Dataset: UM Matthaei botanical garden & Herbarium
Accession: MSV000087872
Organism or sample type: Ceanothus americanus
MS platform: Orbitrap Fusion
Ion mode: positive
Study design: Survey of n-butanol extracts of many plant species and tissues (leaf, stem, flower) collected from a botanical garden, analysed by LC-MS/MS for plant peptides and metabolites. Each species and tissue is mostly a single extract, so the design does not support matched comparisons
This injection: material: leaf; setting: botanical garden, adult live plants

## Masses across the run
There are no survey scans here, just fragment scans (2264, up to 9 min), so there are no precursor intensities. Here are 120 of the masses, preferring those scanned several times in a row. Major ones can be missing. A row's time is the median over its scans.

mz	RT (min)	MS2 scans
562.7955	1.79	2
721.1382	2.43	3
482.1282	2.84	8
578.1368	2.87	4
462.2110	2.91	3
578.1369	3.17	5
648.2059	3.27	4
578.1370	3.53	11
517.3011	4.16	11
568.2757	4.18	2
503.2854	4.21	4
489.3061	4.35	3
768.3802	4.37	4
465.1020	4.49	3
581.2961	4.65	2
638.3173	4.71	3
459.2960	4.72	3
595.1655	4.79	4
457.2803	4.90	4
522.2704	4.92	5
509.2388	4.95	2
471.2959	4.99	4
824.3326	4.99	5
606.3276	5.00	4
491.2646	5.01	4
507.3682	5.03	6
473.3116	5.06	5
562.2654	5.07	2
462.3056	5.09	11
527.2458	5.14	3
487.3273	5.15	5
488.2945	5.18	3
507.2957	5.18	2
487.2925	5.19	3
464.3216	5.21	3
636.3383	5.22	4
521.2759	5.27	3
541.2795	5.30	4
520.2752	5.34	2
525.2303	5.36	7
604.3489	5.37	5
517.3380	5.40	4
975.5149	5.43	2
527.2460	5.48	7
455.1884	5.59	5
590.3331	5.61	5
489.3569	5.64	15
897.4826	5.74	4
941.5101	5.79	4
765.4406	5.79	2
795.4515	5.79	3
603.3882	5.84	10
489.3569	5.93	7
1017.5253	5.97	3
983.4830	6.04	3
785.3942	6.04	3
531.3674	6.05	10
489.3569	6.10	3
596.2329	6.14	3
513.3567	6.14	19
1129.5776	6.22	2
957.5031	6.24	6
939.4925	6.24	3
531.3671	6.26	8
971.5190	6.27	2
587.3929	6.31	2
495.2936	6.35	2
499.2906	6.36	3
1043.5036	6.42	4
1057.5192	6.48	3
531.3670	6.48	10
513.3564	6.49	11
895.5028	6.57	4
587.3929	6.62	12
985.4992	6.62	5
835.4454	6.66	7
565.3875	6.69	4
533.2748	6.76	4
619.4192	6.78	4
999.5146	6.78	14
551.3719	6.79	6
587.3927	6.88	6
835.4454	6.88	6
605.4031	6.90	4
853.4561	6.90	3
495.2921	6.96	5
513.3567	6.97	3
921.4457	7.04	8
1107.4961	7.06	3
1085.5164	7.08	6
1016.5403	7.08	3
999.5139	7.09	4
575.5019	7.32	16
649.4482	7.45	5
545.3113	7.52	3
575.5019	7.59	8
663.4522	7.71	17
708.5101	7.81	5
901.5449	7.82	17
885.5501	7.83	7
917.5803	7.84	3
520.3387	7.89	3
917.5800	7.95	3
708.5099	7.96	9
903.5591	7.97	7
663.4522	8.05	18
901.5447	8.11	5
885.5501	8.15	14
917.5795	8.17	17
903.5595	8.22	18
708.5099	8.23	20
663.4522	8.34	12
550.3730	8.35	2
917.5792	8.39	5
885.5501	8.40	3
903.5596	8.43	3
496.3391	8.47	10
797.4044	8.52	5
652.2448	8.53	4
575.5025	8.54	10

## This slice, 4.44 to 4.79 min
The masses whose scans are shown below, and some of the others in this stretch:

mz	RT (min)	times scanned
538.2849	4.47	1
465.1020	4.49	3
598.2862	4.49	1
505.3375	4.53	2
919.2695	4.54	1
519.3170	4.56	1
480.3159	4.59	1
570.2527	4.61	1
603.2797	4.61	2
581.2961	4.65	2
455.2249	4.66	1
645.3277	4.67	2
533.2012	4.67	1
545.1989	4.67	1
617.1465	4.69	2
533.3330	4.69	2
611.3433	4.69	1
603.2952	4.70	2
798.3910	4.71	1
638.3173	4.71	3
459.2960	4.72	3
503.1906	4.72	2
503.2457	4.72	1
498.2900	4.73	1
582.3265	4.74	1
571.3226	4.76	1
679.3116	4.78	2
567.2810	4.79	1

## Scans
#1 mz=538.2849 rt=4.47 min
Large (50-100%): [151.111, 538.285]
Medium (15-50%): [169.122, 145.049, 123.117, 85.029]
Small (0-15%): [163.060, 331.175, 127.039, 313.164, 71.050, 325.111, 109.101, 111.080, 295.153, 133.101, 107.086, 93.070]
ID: C24H44NO12+; most likely C24H40O12 as [M+NH4]+. No structure assigned. Confidence 0.87.
Assigned peaks: m/z 71.050 C4H7O+ | m/z 85.029 C4H5O2+ | m/z 93.070 C7H9+ | m/z 107.086 C8H11+ | m/z 109.101 C8H13+ | m/z 111.080 C7H11O+ | m/z 123.117 C9H15+ | m/z 127.039 C6H7O3+ | m/z 133.101 C10H13+ | m/z 145.049 C6H9O4+ | m/z 151.111 C10H15O+ | m/z 163.060 C6H11O5+ | m/z 169.122 C10H17O2+ | m/z 295.153 C16H23O5+ | m/z 313.164 C16H25O6+ | m/z 325.111 C12H21O10+ | m/z 331.175 C16H27O7+ | m/z 538.285 precursor

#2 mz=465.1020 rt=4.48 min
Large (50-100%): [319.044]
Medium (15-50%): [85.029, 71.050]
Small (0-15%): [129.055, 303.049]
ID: Myricitrin, C21H20O12, [M+H]+, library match (level 2). SMILES c1(-c2oc3cc(O)cc(O)c3c(=O)c2OC2OC(C)C(O)C(O)C2O)cc(O)c(O)c(O)c1 A positional isomer or stereoisomer could give the same spectrum. Class: Flavonoids.
Assigned peaks: m/z 71.050 C4H7O+ | m/z 85.029 C4H5O2+ | m/z 129.055 C6H9O3+ | m/z 319.044 C15H11O8+

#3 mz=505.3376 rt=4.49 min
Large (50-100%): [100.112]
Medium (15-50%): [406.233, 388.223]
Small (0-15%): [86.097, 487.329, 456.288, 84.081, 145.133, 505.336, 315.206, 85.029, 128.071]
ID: C27H45N4O5+; most likely C27H44N4O5 as [M+H]+. No structure assigned. Confidence 0.93.
Assigned peaks: m/z 84.081 C5H10N+ | m/z 86.097 C5H12N+ | m/z 100.112 C6H14N+ | m/z 145.133 C7H17N2O+ | m/z 388.223 C21H30N3O4+ | m/z 406.233 C21H32N3O5+ (C6H13N lost) | m/z 456.288 C26H38N3O4+ | m/z 487.329 C27H43N4O4+ (H2O lost) | m/z 505.336 precursor
Candidates for C27H44N4O5 [M+H]+, with the chance of each: CNC(CC(C)C)C(=O)NC1C(=O)NC(CC(C)C)C(=O)NCC(O)c2ccc(cc2)OC1C(C)C (in silico): 8% | CCC(C)C1NC(=O)C(NC(=O)C(CC(C)C)NC)C(C(C)C)Oc2ccc(cc2)C(O)CNC1=O (in silico): 3% | other: 89%

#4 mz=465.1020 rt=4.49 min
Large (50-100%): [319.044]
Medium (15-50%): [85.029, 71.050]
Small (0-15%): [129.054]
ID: Myricitrin, C21H20O12, [M+H]+, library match (level 2). SMILES c1c(O)cc2oc(-c3cc(O)c(O)c(O)c3)c(OC3OC(C)C(O)C(O)C3O)c(=O)c2c1O Regioisomers cannot be ruled out by MS2. Compound class: Phenylpropanoids and polyketides > Flavonoids.
Assigned peaks: m/z 71.050 C4H7O+ | m/z 85.029 C4H5O2+ | m/z 129.054 C6H9O3+ | m/z 319.044 C15H11O8+

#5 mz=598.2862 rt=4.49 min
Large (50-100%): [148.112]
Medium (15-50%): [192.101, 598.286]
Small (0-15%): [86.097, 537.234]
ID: Best ion formula, uncertain: C29H44NO12+. This ion alone may not settle the call. Confidence 0.68.
Assigned peaks: m/z 86.097 C5H12N+ | m/z 148.112 C10H14N+ | m/z 192.101 C11H14NO2+ | m/z 598.286 precursor

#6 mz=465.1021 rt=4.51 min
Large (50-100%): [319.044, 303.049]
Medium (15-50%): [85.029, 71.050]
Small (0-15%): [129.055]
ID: [M+H]+ of Myricitrin (C21H20O12); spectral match. CC1OC(Oc2c(-c3cc(O)c(O)c(O)c3)oc3cc(O)cc(O)c3c2=O)C(O)C(O)C1O Regioisomers cannot be ruled out by MS2.
Assigned peaks: m/z 71.050 C4H7O+ | m/z 85.029 C4H5O2+ | m/z 129.055 C6H9O3+ | m/z 303.049 C15H11O7+ | m/z 319.044 C15H11O8+

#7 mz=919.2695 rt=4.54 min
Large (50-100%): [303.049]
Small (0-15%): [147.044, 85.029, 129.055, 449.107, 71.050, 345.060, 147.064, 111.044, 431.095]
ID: [M+H]+ of C39H50O25; a weak lead is CC1OC(OCC2OC(OC3C(Oc4c(-c5ccc(O)c(O)c5)oc5cc(OC6OC(C)C(O)C(O)C6O)cc(O)c5c4=O)OC(CO)C(O)C3O)C(O)C(O)C2O)C(O)C(O)C1O or something close to it. Confidence 0.53.
Assigned peaks: m/z 71.050 C4H7O+ | m/z 85.029 C4H5O2+ | m/z 129.055 C6H9O3+ | m/z 147.044 C9H7O2+ | m/z 303.049 C15H11O7+ | m/z 345.060 C17H13O8+ | m/z 449.107 C21H21O11+
Candidates for C39H50O25 [M+H]+, with the chance of each: CC1OC(OCC2OC(OC3C(Oc4c(-c5ccc(O)c(O)c5)oc5cc(OC6OC(C)C(O)C(O)C6O)cc(O)c5c4=O)OC(CO)C(O)C3O)C(O)C(O)C2O)C(O)C(O)C1O: 14% | CC1OC(OCC2OC(Oc3c(-c4ccc(O)c(O)c4)oc4cc(OC5OC(C)C(O)C(O)C5O)cc(O)c4c3=O)C(OC3OC(CO)C(O)C(O)C3O)C(O)C2O)C(O)C(O)C1O: 5% | Quercetin 3-(glucosyl-(1->4)-rhamnoside) 7-rutinoside, CC1OC(OCC2OC(Oc3cc(O)c4c(=O)c(OC5OC(C)C(OC6OC(CO)C(O)C(O)C6O)C(O)C5O)c(-c5ccc(O)c(O)c5)oc4c3)C(O)C(O)C2O)C(O)C(O)C1O: 5% | CC1OC(Oc2cc(O)c3c(=O)c(OC4OC(COC5OC(C)C(O)C(OC6OC(CO)C(O)C(O)C6O)C5O)C(O)C(O)C4O)c(-c4ccc(O)c(O)c4)oc3c2)C(O)C(O)C1O (in silico): 5% | CC1OC(Oc2cc(O)c3c(=O)c(OC4OC(COC5OC(CO)C(O)C(O)C5O)C(O)C(O)C4OC4OC(C)C(O)C(O)C4O)c(-c4ccc(O)c(O)c4)oc3c2)C(O)C(O)C1O (in silico): 5% | other: 66%

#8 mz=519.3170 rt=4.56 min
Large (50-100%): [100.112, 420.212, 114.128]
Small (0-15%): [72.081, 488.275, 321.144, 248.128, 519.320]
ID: C27H43N4O6+; most likely C27H42N4O6 as [M+H]+. No structure assigned. A better scan would help confirm this. Confidence 0.80.
Assigned peaks: m/z 72.081 C4H10N+ | m/z 100.112 C6H14N+ | m/z 114.128 C7H16N+ | m/z 248.128 C14H18NO3+ | m/z 321.144 C16H21N2O5+ | m/z 420.212 C21H30N3O6+ (C6H13N lost) | m/z 488.275 C26H38N3O6+ (CH5N lost) | m/z 519.320 precursor

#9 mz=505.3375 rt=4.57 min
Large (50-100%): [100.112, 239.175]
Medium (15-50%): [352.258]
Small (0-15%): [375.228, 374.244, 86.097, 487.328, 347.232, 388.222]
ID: C27H45N4O5+; most likely C27H44N4O5 as [M+H]+. No structure assigned. Confidence 0.95. Likely class: Carboxylic acids and derivatives.
Assigned peaks: m/z 86.097 C5H12N+ | m/z 100.112 C6H14N+ | m/z 239.175 C13H23N2O2+ | m/z 347.232 C20H31N2O3+ | m/z 352.258 C19H34N3O3+ | m/z 374.244 C21H32N3O3+ | m/z 375.228 C21H31N2O4+ | m/z 388.222 C21H30N3O4+ | m/z 487.328 C27H43N4O4+ (H2O lost)

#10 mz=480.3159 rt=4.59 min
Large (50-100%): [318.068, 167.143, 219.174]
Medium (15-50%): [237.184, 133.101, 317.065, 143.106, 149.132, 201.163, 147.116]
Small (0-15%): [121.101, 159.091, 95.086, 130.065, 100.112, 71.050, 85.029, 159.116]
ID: C23H46NO9+; most likely C23H42O9 as [M+NH4]+. No structure assigned. Confidence 0.89.
Assigned peaks: m/z 71.050 C4H7O+ | m/z 85.029 C4H5O2+ | m/z 95.086 C7H11+ | m/z 121.101 C9H13+ | m/z 133.101 C10H13+ | m/z 143.106 C8H15O2+ | m/z 147.116 C11H15+ | m/z 149.132 C11H17+ | m/z 159.116 C12H15+ | m/z 167.143 C11H19O+ | m/z 201.163 C15H21+ | m/z 219.174 C15H23O+ | m/z 237.184 C15H25O2+

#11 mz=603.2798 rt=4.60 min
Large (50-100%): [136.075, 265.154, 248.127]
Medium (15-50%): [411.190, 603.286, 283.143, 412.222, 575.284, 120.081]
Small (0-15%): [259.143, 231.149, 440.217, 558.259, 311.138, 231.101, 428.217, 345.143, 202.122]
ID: Neutral losses: CO to 575.284, CH3NO to 558.259. Low-mass fragments fit 120.081 C8H10N+. Ranked ion formulas (unconfirmed): C33H39N4O7+ 0.15.

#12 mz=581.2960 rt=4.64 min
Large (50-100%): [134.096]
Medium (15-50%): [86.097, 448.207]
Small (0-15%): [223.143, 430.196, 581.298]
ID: Low-mass fragments fit 134.096 C9H12N+, 86.097 C5H12N+.

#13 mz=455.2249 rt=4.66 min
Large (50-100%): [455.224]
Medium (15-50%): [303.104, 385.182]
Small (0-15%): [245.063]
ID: C21H36NaO9+; most likely C21H36O9 as [M+Na]+. No structure assigned. Confidence 0.97.
Assigned peaks: m/z 245.063 C8H14NaO7+ | m/z 303.104 C11H20NaO8+ | m/z 385.182 C17H30NaO8+ (C4H6O lost) | m/z 455.224 precursor

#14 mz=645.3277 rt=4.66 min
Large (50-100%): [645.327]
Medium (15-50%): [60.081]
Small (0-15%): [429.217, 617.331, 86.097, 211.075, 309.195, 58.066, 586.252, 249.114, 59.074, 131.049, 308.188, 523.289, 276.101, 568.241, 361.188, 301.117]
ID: Neutral losses: CO to 617.331. Low-mass fragments fit 86.097 C5H12N+, 60.081 C3H10N+, 58.066 C3H8N+.

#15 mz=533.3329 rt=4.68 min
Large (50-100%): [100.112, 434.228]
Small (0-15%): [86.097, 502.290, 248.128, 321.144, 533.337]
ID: C28H45N4O6+; most likely C28H44N4O6 as [M+H]+. No structure assigned. Confidence 0.98.
Assigned peaks: m/z 86.097 C5H12N+ | m/z 100.112 C6H14N+ | m/z 248.128 C14H18NO3+ | m/z 321.144 C16H21N2O5+ | m/z 434.228 C22H32N3O6+ (C6H13N lost) | m/z 502.290 C27H40N3O6+ (CH5N lost) | m/z 533.337 precursor
Candidates for C28H44N4O6 [M+H]+, with the chance of each: CCC(C)C(NC)C(=O)NC1C(=O)NC(CC(C)C)C(=O)NC(C(=O)O)Cc2ccc(cc2)OC1C(C)C (in silico): 6% | CNC(CC(C)C)C(=O)NC1C(=O)NC(CC(C)C)C(=O)NC(C(=O)O)Cc2ccc(cc2)OC1C(C)C (in silico): 4% | other: 90%

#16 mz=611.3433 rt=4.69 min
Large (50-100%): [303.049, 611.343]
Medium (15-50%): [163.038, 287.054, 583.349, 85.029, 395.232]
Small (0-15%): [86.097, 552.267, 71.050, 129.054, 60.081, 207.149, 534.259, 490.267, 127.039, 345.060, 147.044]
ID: Neutral losses: CO to 583.349. Low-mass fragments fit 86.097 C5H12N+, 85.029 C4H5O2+, 71.050 C4H7O+, 60.081 C3H10N+.

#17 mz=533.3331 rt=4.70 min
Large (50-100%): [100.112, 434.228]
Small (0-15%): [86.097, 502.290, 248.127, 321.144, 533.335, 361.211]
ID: C28H45N4O6+; most likely C28H44N4O6 as [M+H]+. No structure assigned. Confidence 0.98.
Assigned peaks: m/z 86.097 C5H12N+ | m/z 100.112 C6H14N+ | m/z 321.144 C16H21N2O5+ | m/z 434.228 C22H32N3O6+ (C6H13N lost) | m/z 502.290 C27H40N3O6+ (CH5N lost) | m/z 533.335 precursor
Candidates for C28H44N4O6 [M+H]+, with the chance of each: CCC(C)C(NC)C(=O)NC1C(=O)NC(CC(C)C)C(=O)NC(C(=O)O)Cc2ccc(cc2)OC1C(C)C (in silico): 6% | CNC(CC(C)C)C(=O)NC1C(=O)NC(CC(C)C)C(=O)NC(C(=O)O)Cc2ccc(cc2)OC1C(C)C (in silico): 4% | other: 90%

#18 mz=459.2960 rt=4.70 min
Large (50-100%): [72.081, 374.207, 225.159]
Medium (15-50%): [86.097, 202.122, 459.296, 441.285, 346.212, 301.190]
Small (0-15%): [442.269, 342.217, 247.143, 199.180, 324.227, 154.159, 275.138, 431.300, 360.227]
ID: C25H39N4O4+; most likely C25H38N4O4 as [M+H]+. No structure assigned. Confidence 0.99.
Assigned peaks: m/z 72.081 C4H10N+ | m/z 86.097 C5H12N+ | m/z 154.159 C10H20N+ | m/z 199.180 C11H23N2O+ | m/z 202.122 C13H16NO+ | m/z 225.159 C12H21N2O2+ | m/z 247.143 C14H19N2O2+ | m/z 275.138 C15H19N2O3+ | m/z 301.190 C18H25N2O2+ | m/z 324.227 C17H30N3O3+ | m/z 342.217 C20H28N3O2+ | m/z 346.212 C19H28N3O3+ | m/z 360.227 C20H30N3O3+ (C5H9NO lost) | m/z 374.207 C20H28N3O4+ (C5H11N lost) | m/z 431.300 C24H39N4O3+ (CO lost) | m/z 441.285 C25H37N4O3+ (H2O lost) | m/z 442.269 C25H36N3O4+ (NH3 lost) | m/z 459.296 precursor
Candidates for C25H38N4O4 [M+H]+, with the chance of each: CC(C)CC(N)C(=O)NC1C(=O)NC(C(C)C)C(=O)NC=Cc2ccc(cc2)OC1C(C)C (in silico): 10% | CC(C)CC1NC(=O)C(NC(=O)C(N)C(C)C)C(C(C)C)Oc2ccc(cc2)C=CNC1=O (in silico): 4% | other: 86%

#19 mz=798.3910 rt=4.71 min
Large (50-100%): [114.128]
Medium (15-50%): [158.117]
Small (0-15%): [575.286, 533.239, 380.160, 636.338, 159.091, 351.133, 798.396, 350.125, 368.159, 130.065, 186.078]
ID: Low-mass fragments fit 159.091 C10H11N2+, 114.128 C7H16N+.

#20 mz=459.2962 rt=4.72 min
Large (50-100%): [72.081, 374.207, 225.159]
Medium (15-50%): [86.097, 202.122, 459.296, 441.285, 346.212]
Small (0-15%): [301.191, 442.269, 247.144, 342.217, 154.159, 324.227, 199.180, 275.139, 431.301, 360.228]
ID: C25H39N4O4+; most likely C25H38N4O4 as [M+H]+. No structure assigned. Confidence 0.99.
Assigned peaks: m/z 72.081 C4H10N+ | m/z 86.097 C5H12N+ | m/z 154.159 C10H20N+ | m/z 199.180 C11H23N2O+ | m/z 202.122 C13H16NO+ | m/z 225.159 C12H21N2O2+ | m/z 247.144 C14H19N2O2+ | m/z 275.139 C15H19N2O3+ | m/z 301.191 C18H25N2O2+ | m/z 324.227 C17H30N3O3+ | m/z 342.217 C20H28N3O2+ | m/z 346.212 C19H28N3O3+ | m/z 360.228 C20H30N3O3+ (C5H9NO lost) | m/z 374.207 C20H28N3O4+ (C5H11N lost) | m/z 431.301 C24H39N4O3+ (CO lost) | m/z 441.285 C25H37N4O3+ (H2O lost) | m/z 442.269 C25H36N3O4+ (NH3 lost) | m/z 459.296 precursor
Candidates for C25H38N4O4 [M+H]+, with the chance of each: CC(C)CC(N)C(=O)NC1C(=O)NC(C(C)C)C(=O)NC=Cc2ccc(cc2)OC1C(C)C (in silico): 10% | CC(C)CC1NC(=O)C(NC(=O)C(N)C(C)C)C(C(C)C)Oc2ccc(cc2)C=CNC1=O (in silico): 4% | other: 86%

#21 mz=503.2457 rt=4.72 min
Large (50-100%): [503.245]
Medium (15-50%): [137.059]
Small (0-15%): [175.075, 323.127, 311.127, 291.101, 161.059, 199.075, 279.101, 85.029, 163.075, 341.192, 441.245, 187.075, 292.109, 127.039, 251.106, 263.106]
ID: Neutral losses: C6H10O5 to 341.192. Low-mass fragments fit 85.029 C4H5O2+.

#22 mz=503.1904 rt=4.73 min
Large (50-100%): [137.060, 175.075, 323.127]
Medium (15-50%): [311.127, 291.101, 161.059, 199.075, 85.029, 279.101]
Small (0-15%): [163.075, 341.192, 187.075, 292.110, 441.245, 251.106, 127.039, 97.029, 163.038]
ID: Composition C26H31O10+; not identified further. Confidence 1.00.
Assigned peaks: m/z 85.029 C4H5O2+ | m/z 97.029 C5H5O2+ | m/z 127.039 C6H7O3+ | m/z 137.060 C8H9O2+ | m/z 161.059 C10H9O2+ | m/z 163.038 C9H7O3+ | m/z 163.075 C10H11O2+ | m/z 175.075 C11H11O2+ | m/z 187.075 C12H11O2+ | m/z 199.075 C13H11O2+ | m/z 251.106 C17H15O2+ | m/z 279.101 C18H15O3+ | m/z 291.101 C19H15O3+ | m/z 311.127 C19H19O4+ | m/z 323.127 C20H19O4+

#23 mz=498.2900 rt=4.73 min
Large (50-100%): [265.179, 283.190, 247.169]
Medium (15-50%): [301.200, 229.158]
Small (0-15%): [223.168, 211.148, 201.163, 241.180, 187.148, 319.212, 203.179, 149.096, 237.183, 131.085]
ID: C22H44NO11+; most likely C22H40O11 as [M+NH4]+. No structure assigned. Confidence 0.72.
Assigned peaks: m/z 149.096 C10H13O+ | m/z 187.148 C14H19+ | m/z 201.163 C15H21+ | m/z 203.179 C15H23+ | m/z 211.148 C16H19+ | m/z 229.158 C16H21O+ | m/z 241.180 C14H25O3+ | m/z 247.169 C16H23O2+ | m/z 265.179 C16H25O3+ | m/z 301.200 C16H29O5+ | m/z 319.212 C16H31O6+

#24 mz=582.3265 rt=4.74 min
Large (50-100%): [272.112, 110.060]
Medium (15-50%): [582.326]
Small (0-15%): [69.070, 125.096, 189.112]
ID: Low-mass fragments fit 110.060 C6H8NO+. Ranked ion formulas (unconfirmed): C30H48NO10+ 0.61.

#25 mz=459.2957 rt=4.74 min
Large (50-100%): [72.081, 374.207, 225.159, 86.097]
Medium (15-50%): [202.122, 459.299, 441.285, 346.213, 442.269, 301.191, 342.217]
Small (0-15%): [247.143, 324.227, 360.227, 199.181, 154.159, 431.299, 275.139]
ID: C25H39N4O4+; most likely C25H38N4O4 as [M+H]+. No structure assigned. Confidence 0.99.
Assigned peaks: m/z 72.081 C4H10N+ | m/z 86.097 C5H12N+ | m/z 154.159 C10H20N+ | m/z 199.181 C11H23N2O+ | m/z 202.122 C13H16NO+ | m/z 225.159 C12H21N2O2+ | m/z 275.139 C15H19N2O3+ | m/z 301.191 C18H25N2O2+ | m/z 324.227 C17H30N3O3+ | m/z 342.217 C20H28N3O2+ | m/z 346.213 C19H28N3O3+ | m/z 360.227 C20H30N3O3+ (C5H9NO lost) | m/z 374.207 C20H28N3O4+ (C5H11N lost) | m/z 441.285 C25H37N4O3+ (H2O lost) | m/z 442.269 C25H36N3O4+ (NH3 lost) | m/z 459.299 precursor
Candidates for C25H38N4O4 [M+H]+, with the chance of each: CC(C)CC(N)C(=O)NC1C(=O)NC(C(C)C)C(=O)NC=Cc2ccc(cc2)OC1C(C)C (in silico): 10% | CC(C)CC1NC(=O)C(NC(=O)C(N)C(C)C)C(C(C)C)Oc2ccc(cc2)C=CNC1=O (in silico): 4% | other: 86%

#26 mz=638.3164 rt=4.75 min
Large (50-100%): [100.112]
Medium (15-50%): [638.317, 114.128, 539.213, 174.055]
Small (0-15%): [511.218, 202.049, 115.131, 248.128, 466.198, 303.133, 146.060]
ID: Low-mass fragments fit 114.128 C7H16N+, 100.112 C6H14N+.

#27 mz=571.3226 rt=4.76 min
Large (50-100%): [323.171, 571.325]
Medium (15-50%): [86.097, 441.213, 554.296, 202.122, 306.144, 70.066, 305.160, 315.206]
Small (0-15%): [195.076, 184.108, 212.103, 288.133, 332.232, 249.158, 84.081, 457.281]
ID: Neutral losses: NH3 to 554.296. Low-mass fragments fit 86.097 C5H12N+, 84.081 C5H10N+, 70.066 C4H8N+.

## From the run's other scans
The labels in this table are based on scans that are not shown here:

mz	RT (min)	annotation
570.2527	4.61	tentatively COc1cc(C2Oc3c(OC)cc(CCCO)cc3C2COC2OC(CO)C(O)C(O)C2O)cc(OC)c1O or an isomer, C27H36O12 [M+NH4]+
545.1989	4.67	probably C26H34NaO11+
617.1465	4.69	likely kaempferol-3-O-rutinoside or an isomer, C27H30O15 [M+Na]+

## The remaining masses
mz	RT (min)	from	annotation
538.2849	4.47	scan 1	probably C24H40O12 [M+NH4]+
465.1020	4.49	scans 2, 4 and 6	putatively Myricitrin or an isomer, C21H20O12 [M+H]+
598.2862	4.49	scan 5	tentatively C29H44NO12+
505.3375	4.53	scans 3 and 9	probably C27H44N4O5 [M+H]+
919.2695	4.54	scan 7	tentatively CC1OC(OCC2OC(OC3C(Oc4c(-c5ccc(O)c(O)c5)oc5cc(OC6OC(C)C(O)C(O)C6O)cc(O)c5c4=O)OC(CO)C(O)C3O)C(O)C(O)C2O)C(O)C(O)C1O or an isomer, C39H50O25 [M+H]+
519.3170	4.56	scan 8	probably C27H42N4O6 [M+H]+
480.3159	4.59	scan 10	probably C23H42O9 [M+NH4]+
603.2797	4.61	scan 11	no label
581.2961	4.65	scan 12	no label
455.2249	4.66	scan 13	probably C21H36O9 [M+Na]+
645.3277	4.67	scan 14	no label
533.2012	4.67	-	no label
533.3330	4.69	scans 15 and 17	probably C28H44N4O6 [M+H]+
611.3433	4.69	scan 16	no label
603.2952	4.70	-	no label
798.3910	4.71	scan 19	no label
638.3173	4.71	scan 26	no label
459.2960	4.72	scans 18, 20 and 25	probably C25H38N4O4 [M+H]+
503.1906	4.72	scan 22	C26H31O10+
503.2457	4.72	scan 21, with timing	probably [M+Na]+ of the molecule that gives 498.2900 (C22H40O11)
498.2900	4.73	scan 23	probably C22H40O11 [M+NH4]+
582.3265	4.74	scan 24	no label
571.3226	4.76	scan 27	no label
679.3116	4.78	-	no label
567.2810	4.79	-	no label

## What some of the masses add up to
- At 4.73 min, 2 masses probably come from one molecule, C22H40O11: 498.2900 [M+NH4]+ and 503.2457 [M+Na]+.